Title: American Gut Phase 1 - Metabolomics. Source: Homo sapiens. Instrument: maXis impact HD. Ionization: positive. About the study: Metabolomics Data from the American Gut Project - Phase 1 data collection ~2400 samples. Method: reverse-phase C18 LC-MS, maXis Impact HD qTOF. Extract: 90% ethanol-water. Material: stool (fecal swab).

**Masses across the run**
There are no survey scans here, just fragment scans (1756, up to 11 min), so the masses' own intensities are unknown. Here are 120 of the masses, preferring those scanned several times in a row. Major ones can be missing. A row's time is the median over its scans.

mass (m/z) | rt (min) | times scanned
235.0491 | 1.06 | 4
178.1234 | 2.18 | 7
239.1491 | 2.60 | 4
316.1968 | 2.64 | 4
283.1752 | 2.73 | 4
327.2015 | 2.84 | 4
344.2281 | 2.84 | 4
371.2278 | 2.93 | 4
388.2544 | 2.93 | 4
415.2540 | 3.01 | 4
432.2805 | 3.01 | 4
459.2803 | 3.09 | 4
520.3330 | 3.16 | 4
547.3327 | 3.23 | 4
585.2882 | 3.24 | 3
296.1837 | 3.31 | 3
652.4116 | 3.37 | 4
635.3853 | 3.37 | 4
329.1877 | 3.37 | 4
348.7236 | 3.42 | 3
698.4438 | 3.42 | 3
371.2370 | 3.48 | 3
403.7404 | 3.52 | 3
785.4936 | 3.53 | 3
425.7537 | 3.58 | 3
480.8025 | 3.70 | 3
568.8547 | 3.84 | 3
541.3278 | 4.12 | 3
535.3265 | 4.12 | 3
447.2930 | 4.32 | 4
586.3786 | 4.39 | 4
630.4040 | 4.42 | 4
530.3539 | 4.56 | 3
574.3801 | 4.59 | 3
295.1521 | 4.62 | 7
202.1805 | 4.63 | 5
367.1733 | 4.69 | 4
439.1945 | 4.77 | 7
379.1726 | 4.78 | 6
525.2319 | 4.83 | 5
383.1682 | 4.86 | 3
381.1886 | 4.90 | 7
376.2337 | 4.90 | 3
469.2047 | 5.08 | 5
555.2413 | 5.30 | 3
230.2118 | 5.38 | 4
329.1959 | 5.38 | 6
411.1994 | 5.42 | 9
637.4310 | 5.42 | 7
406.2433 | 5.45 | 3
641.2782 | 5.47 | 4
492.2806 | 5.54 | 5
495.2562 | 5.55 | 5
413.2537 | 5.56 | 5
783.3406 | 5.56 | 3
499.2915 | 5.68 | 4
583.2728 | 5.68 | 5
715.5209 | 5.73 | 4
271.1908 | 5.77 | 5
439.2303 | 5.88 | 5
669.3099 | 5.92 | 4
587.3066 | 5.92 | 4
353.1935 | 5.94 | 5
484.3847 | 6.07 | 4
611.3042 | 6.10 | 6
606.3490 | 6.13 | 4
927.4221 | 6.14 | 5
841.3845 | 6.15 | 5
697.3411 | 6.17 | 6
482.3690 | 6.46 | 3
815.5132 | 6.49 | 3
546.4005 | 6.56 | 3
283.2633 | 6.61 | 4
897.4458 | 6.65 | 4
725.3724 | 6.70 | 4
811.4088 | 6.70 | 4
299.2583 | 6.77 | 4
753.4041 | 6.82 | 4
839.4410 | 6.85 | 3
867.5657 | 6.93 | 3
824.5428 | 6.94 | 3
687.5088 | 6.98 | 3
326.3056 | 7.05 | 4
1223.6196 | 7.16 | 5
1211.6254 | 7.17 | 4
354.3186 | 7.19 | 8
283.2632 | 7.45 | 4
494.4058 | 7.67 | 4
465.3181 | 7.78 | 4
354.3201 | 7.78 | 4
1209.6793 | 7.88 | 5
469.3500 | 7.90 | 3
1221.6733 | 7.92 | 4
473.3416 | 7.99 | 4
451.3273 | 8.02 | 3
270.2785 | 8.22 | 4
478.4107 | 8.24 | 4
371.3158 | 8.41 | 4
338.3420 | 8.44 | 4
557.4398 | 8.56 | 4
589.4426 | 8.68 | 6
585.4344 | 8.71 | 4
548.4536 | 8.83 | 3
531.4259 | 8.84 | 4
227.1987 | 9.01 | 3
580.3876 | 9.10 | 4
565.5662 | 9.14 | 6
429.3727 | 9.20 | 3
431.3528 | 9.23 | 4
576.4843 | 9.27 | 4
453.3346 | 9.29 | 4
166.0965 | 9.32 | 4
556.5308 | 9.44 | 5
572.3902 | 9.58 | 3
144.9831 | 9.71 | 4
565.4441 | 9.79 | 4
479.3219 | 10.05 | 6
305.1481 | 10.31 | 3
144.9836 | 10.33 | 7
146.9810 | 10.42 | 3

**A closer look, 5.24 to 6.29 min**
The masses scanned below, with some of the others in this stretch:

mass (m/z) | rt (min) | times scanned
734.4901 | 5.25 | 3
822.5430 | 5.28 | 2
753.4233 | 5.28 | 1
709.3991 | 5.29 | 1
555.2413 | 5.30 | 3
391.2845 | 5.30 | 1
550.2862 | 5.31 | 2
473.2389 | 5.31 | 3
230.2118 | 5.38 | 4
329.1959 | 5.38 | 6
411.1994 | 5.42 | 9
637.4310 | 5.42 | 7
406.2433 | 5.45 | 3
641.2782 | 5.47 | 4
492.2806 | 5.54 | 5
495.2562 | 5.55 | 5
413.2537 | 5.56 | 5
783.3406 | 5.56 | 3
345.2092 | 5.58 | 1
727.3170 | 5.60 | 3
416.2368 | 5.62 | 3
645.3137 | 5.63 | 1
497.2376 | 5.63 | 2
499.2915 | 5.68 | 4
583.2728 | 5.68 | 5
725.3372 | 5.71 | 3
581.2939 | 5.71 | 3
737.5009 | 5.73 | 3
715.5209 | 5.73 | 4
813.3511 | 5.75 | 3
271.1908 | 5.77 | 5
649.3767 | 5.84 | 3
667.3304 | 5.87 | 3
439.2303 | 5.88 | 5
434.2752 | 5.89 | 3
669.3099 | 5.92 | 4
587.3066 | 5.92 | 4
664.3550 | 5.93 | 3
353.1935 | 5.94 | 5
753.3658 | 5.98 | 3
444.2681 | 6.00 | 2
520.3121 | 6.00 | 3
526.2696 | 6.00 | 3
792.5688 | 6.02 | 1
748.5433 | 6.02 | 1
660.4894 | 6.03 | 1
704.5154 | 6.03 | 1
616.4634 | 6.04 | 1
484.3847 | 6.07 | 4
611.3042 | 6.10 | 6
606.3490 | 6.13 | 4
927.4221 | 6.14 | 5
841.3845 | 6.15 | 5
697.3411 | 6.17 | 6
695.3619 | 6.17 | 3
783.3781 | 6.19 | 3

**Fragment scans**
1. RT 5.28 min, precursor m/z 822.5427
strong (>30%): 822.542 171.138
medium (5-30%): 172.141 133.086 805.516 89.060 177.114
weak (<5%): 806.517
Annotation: [M+NH4]+ of C38H76O17, probably CCCCCCCC(=O)OCCOCCOCCOCCOCCOCCOCCOCCOCCOCCOCCOCCOCCOCCOCCO.
Ranked candidates for C38H76O17 [M+NH4]+: CCCCCCCC(=O)OCCOCCOCCOCCOCCOCCOCCOCCOCCOCCOCCOCCOCCOCCOCCO 0.72; CCCCC(CC)C(=O)OCCOCCOCCOCCOCCOCCOCCOCCOCCOCCOCCOCCOCCOCCOCCO 0.04; something else 0.24
Peak assignments: 822.542 = C38H80NO17+ (precursor); 805.516 = C38H77O17+; 171.138 = C10H19O2+ (piece *CCOC(=O)CCCCCCC); 89.060 = C4H9O2+ (piece *CCOCCO)

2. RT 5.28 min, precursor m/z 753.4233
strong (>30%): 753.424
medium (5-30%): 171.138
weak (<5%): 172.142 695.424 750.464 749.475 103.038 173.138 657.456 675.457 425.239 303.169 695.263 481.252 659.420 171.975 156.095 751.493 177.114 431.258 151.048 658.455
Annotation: Fragments with one fitting formula: 171.138 C10H19O2+, 103.038 C4H7O3+. Formula: undetermined. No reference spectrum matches.

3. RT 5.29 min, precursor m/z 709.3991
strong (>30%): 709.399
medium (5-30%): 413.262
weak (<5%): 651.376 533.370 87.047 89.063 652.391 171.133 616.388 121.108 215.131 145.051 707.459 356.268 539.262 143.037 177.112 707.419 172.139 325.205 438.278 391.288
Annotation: Tentative composition C32H62NaO15+. This ion alone may not settle the call.

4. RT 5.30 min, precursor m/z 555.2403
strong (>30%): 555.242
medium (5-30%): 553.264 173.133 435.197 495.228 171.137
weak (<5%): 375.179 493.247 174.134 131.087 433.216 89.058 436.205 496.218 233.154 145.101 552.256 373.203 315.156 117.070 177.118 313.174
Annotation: Tentative composition C25H40NaO12+. This scan alone may not settle the call.

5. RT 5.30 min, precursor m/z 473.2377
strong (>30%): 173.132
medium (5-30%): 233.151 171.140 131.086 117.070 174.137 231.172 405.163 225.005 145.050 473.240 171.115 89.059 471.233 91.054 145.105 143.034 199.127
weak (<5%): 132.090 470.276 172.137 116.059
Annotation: Tentative composition C23H37O10+. This scan alone may not settle the call.
Peak assignments: 173.132 = C13H17+; 143.034 = C6H7O4+; 131.086 = C10H11+; 117.070 = C9H9+; 91.054 = C7H7+; 89.059 = C4H9O2+

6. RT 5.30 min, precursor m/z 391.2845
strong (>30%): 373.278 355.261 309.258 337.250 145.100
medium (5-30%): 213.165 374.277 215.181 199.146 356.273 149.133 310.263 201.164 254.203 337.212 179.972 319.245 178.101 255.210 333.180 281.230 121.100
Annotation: The ion is C24H39O4+. This scan alone may not settle the call.

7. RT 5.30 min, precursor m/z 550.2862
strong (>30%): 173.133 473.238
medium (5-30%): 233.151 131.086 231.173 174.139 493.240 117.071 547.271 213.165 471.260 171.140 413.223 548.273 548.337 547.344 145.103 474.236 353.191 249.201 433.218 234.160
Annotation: Tentative composition C25H44NO12+. This scan alone may not settle the call.
Peak assignments: 473.238 = C23H37O10+; 471.260 = C24H39O9+; 231.173 = C16H23O+; 173.133 = C13H17+; 117.071 = C9H9+

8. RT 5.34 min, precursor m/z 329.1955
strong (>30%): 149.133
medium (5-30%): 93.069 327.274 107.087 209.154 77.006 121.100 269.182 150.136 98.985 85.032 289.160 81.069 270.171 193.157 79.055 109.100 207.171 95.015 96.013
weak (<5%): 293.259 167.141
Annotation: Tentative composition C17H29O6+.
Ranked candidates for C17H28O6 [M+H]+: 2-(1-adamantylmethoxy)-6-(hydroxymethyl)oxane-3,4,5-triol, OCC1OC(OCC23CC4CC(CC(C4)C2)C3)C(O)C(O)C1O 0.18; CC(C)C1=C(OC2OC(CO)C(O)C(O)C2O)CC(C)(C)C=C1 0.04; something else 0.78
Peak assignments: 209.154 = C13H21O2+; 149.133 = C11H17+; 121.100 = C9H13+; 93.069 = C7H9+; 81.069 = C6H9+; 79.055 = C6H7+

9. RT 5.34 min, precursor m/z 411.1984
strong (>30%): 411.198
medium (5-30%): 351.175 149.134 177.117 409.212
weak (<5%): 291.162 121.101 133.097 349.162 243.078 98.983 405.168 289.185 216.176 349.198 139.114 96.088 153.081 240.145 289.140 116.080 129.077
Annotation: Tentative composition C19H32NaO8+.

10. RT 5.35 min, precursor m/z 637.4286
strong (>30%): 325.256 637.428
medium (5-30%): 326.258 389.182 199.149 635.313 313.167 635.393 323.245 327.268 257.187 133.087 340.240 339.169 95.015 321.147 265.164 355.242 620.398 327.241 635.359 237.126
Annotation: Tentative composition C36H61O9+. This scan alone may not settle the call.

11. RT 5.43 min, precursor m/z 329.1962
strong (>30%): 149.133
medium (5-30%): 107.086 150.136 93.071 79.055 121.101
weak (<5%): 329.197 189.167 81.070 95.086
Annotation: Likely formula C17H28O6 ([M+H]+, ion C17H29O6+).
Peak assignments: 329.197 = C17H29O6+ (precursor); 149.133 = C11H17+; 121.101 = C9H13+; 107.086 = C8H11+; 93.071 = C7H9+

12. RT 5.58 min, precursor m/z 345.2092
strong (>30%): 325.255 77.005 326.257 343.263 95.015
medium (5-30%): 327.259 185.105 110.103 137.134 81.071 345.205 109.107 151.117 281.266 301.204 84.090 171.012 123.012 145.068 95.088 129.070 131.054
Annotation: Fragments with one fitting formula: 129.070 C10H9+. Formula: undetermined. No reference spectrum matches.

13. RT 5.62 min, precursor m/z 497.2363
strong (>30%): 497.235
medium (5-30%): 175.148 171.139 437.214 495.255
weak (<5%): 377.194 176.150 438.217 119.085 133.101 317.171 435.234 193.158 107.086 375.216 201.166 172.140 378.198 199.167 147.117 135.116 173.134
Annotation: Tentative composition C23H38NaO10+.
Peak assignments: 497.235 = C23H38NaO10+ (precursor); 437.214 = C21H34NaO8+; 435.234 = C22H36NaO7+; 375.216 = C22H31O5+; 317.171 = C17H26NaO4+; 193.158 = C13H21O+; 175.148 = C13H19+; 147.117 = C11H15+; 135.116 = C10H15+; 119.085 = C9H11+; 107.086 = C8H11+

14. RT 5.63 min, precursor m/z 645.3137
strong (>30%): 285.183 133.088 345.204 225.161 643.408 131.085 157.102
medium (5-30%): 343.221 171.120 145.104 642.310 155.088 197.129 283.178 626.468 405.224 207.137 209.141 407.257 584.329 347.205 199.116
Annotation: Fragments with one fitting formula: 157.102 C12H13+, 131.085 C10H11+. Formula: undetermined. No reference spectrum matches.

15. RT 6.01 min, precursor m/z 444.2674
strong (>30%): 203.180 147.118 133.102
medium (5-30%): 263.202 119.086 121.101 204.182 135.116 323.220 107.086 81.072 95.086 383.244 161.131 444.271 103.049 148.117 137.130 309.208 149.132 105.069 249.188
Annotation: Fragments with one fitting formula: 149.132 C11H17+, 121.101 C9H13+, 119.086 C9H11+, 107.086 C8H11+, 105.069 C8H9+, 95.086 C7H11+. Formula: undetermined. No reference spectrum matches.

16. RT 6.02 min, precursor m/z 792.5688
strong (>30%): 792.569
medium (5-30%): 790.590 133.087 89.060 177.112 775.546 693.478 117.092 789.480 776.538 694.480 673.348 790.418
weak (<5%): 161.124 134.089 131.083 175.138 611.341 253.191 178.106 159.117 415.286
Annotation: Fragments with one fitting formula: 159.117 C12H15+, 117.092 C6H13O2+, 89.060 C4H9O2+. Formula: undetermined. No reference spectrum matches.

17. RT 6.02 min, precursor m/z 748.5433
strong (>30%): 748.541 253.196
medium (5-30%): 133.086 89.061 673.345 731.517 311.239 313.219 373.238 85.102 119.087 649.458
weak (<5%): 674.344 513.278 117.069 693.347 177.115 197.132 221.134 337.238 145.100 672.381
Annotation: Likely formula C36H74O14 ([M+NH4]+, ion C36H78NO14+). This scan alone may not settle the call.
Ranked candidates for C36H74O14 [M+NH4]+: CCCCCCCCCCOCCOCCOCCOCCOCCOCCOCCOCCOCCOCCOCCOCCOCCO 0.37; something else 0.63
Peak assignments: 748.541 = C36H78NO14+ (precursor); 731.517 = C36H75O14+; 373.238 = C23H33O4+; 337.238 = C20H33O4+; 253.196 = C19H25+; 197.132 = C15H17+; 145.100 = C11H13+; 117.069 = C9H9+; 85.102 = C6H13+

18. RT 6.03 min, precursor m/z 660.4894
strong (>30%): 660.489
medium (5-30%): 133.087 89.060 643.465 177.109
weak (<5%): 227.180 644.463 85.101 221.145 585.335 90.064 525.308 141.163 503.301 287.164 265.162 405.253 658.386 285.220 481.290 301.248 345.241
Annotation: Tentative composition C32H70NO12+.
Peak assignments: 660.489 = C32H70NO12+ (precursor); 643.465 = C32H67O12+; 345.241 = C22H33O3+; 287.164 = C18H23O3+; 285.220 = C20H29O+; 227.180 = C17H23+; 141.163 = C10H21+; 89.060 = C4H9O2+; 85.101 = C6H13+

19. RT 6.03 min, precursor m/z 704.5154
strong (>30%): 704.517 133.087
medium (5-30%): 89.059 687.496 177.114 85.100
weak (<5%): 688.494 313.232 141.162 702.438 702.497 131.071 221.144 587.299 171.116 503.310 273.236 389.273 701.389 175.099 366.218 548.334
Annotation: Tentative composition C34H74NO13+.

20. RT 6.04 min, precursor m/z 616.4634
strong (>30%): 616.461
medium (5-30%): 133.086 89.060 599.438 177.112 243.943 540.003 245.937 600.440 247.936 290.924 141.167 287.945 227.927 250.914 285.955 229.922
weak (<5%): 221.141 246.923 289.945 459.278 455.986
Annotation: Likely formula C30H62O11 ([M+NH4]+, ion C30H66NO11+).

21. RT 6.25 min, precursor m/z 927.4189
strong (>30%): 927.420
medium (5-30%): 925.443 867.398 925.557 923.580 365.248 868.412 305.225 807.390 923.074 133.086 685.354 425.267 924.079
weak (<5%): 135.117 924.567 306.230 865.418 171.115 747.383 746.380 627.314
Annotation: Losses from the precursor: C2H4O2 to 867.398. Fragments with one fitting formula: 135.117 C10H15+. Formula: undetermined. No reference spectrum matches.

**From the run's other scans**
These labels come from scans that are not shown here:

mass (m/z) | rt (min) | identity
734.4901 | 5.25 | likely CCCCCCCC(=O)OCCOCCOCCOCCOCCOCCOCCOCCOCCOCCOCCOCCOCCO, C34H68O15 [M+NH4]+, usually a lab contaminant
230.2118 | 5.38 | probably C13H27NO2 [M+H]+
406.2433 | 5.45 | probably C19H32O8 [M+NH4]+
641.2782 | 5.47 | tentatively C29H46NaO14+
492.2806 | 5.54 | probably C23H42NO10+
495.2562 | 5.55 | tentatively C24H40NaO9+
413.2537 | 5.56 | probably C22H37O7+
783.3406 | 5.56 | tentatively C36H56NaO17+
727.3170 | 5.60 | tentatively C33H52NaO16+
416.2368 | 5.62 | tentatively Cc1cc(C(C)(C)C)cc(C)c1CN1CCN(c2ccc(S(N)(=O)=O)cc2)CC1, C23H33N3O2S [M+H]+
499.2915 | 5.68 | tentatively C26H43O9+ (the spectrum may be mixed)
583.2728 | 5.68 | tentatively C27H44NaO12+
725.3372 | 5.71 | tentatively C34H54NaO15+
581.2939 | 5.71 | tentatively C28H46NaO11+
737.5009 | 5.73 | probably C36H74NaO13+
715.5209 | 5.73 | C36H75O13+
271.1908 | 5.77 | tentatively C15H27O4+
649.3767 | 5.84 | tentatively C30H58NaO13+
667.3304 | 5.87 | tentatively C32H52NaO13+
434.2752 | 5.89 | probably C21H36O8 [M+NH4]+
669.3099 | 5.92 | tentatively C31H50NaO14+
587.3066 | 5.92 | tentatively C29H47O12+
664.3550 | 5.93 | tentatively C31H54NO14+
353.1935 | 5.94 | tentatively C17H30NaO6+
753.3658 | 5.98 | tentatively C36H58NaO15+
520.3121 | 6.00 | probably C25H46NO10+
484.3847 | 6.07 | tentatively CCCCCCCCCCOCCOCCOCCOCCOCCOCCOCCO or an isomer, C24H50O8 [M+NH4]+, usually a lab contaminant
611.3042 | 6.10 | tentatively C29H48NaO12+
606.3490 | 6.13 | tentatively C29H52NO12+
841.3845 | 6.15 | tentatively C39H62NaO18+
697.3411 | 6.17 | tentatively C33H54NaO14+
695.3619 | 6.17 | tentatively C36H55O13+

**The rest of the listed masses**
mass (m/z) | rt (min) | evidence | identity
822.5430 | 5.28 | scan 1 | likely CCCCCCCC(=O)OCCOCCOCCOCCOCCOCCOCCOCCOCCOCCOCCOCCOCCOCCOCCO, C38H76O17 [M+NH4]+, usually a lab contaminant
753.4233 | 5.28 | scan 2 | unknown
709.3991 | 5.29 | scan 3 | tentatively C32H62NaO15+
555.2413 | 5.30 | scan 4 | tentatively C25H40NaO12+
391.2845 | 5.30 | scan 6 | probably C24H39O4+
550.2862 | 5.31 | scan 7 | tentatively C25H44NO12+
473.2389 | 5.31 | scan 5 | tentatively C23H37O10+
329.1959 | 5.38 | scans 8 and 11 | probably C17H28O6 [M+H]+
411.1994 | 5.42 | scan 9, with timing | probably [M+Na]+ of the molecule that gives 406.2433 (C19H32O8)
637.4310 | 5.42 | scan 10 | tentatively C36H61O9+
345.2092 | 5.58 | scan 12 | unknown
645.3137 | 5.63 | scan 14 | unknown
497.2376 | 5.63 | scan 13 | tentatively C23H38NaO10+
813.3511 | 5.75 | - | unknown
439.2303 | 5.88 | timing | probably [M+Na]+ of the molecule that gives 434.2752 (C21H36O8)
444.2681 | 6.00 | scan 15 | unknown
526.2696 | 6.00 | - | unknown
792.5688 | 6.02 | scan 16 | unknown
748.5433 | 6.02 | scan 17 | probably C36H74O14 [M+NH4]+
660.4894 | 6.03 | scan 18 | tentatively C32H70NO12+
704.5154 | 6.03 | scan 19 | tentatively C34H74NO13+
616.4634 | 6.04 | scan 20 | probably C30H62O11 [M+NH4]+
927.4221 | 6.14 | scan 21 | unknown
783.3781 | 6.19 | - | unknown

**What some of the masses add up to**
- At 5.45 min, 2 masses probably come from one molecule, C19H32O8: 406.2433 [M+NH4]+ and 411.1994 [M+Na]+.
- At 5.89 min, 2 masses probably come from one molecule, C21H36O8: 434.2752 [M+NH4]+ and 439.2303 [M+Na]+.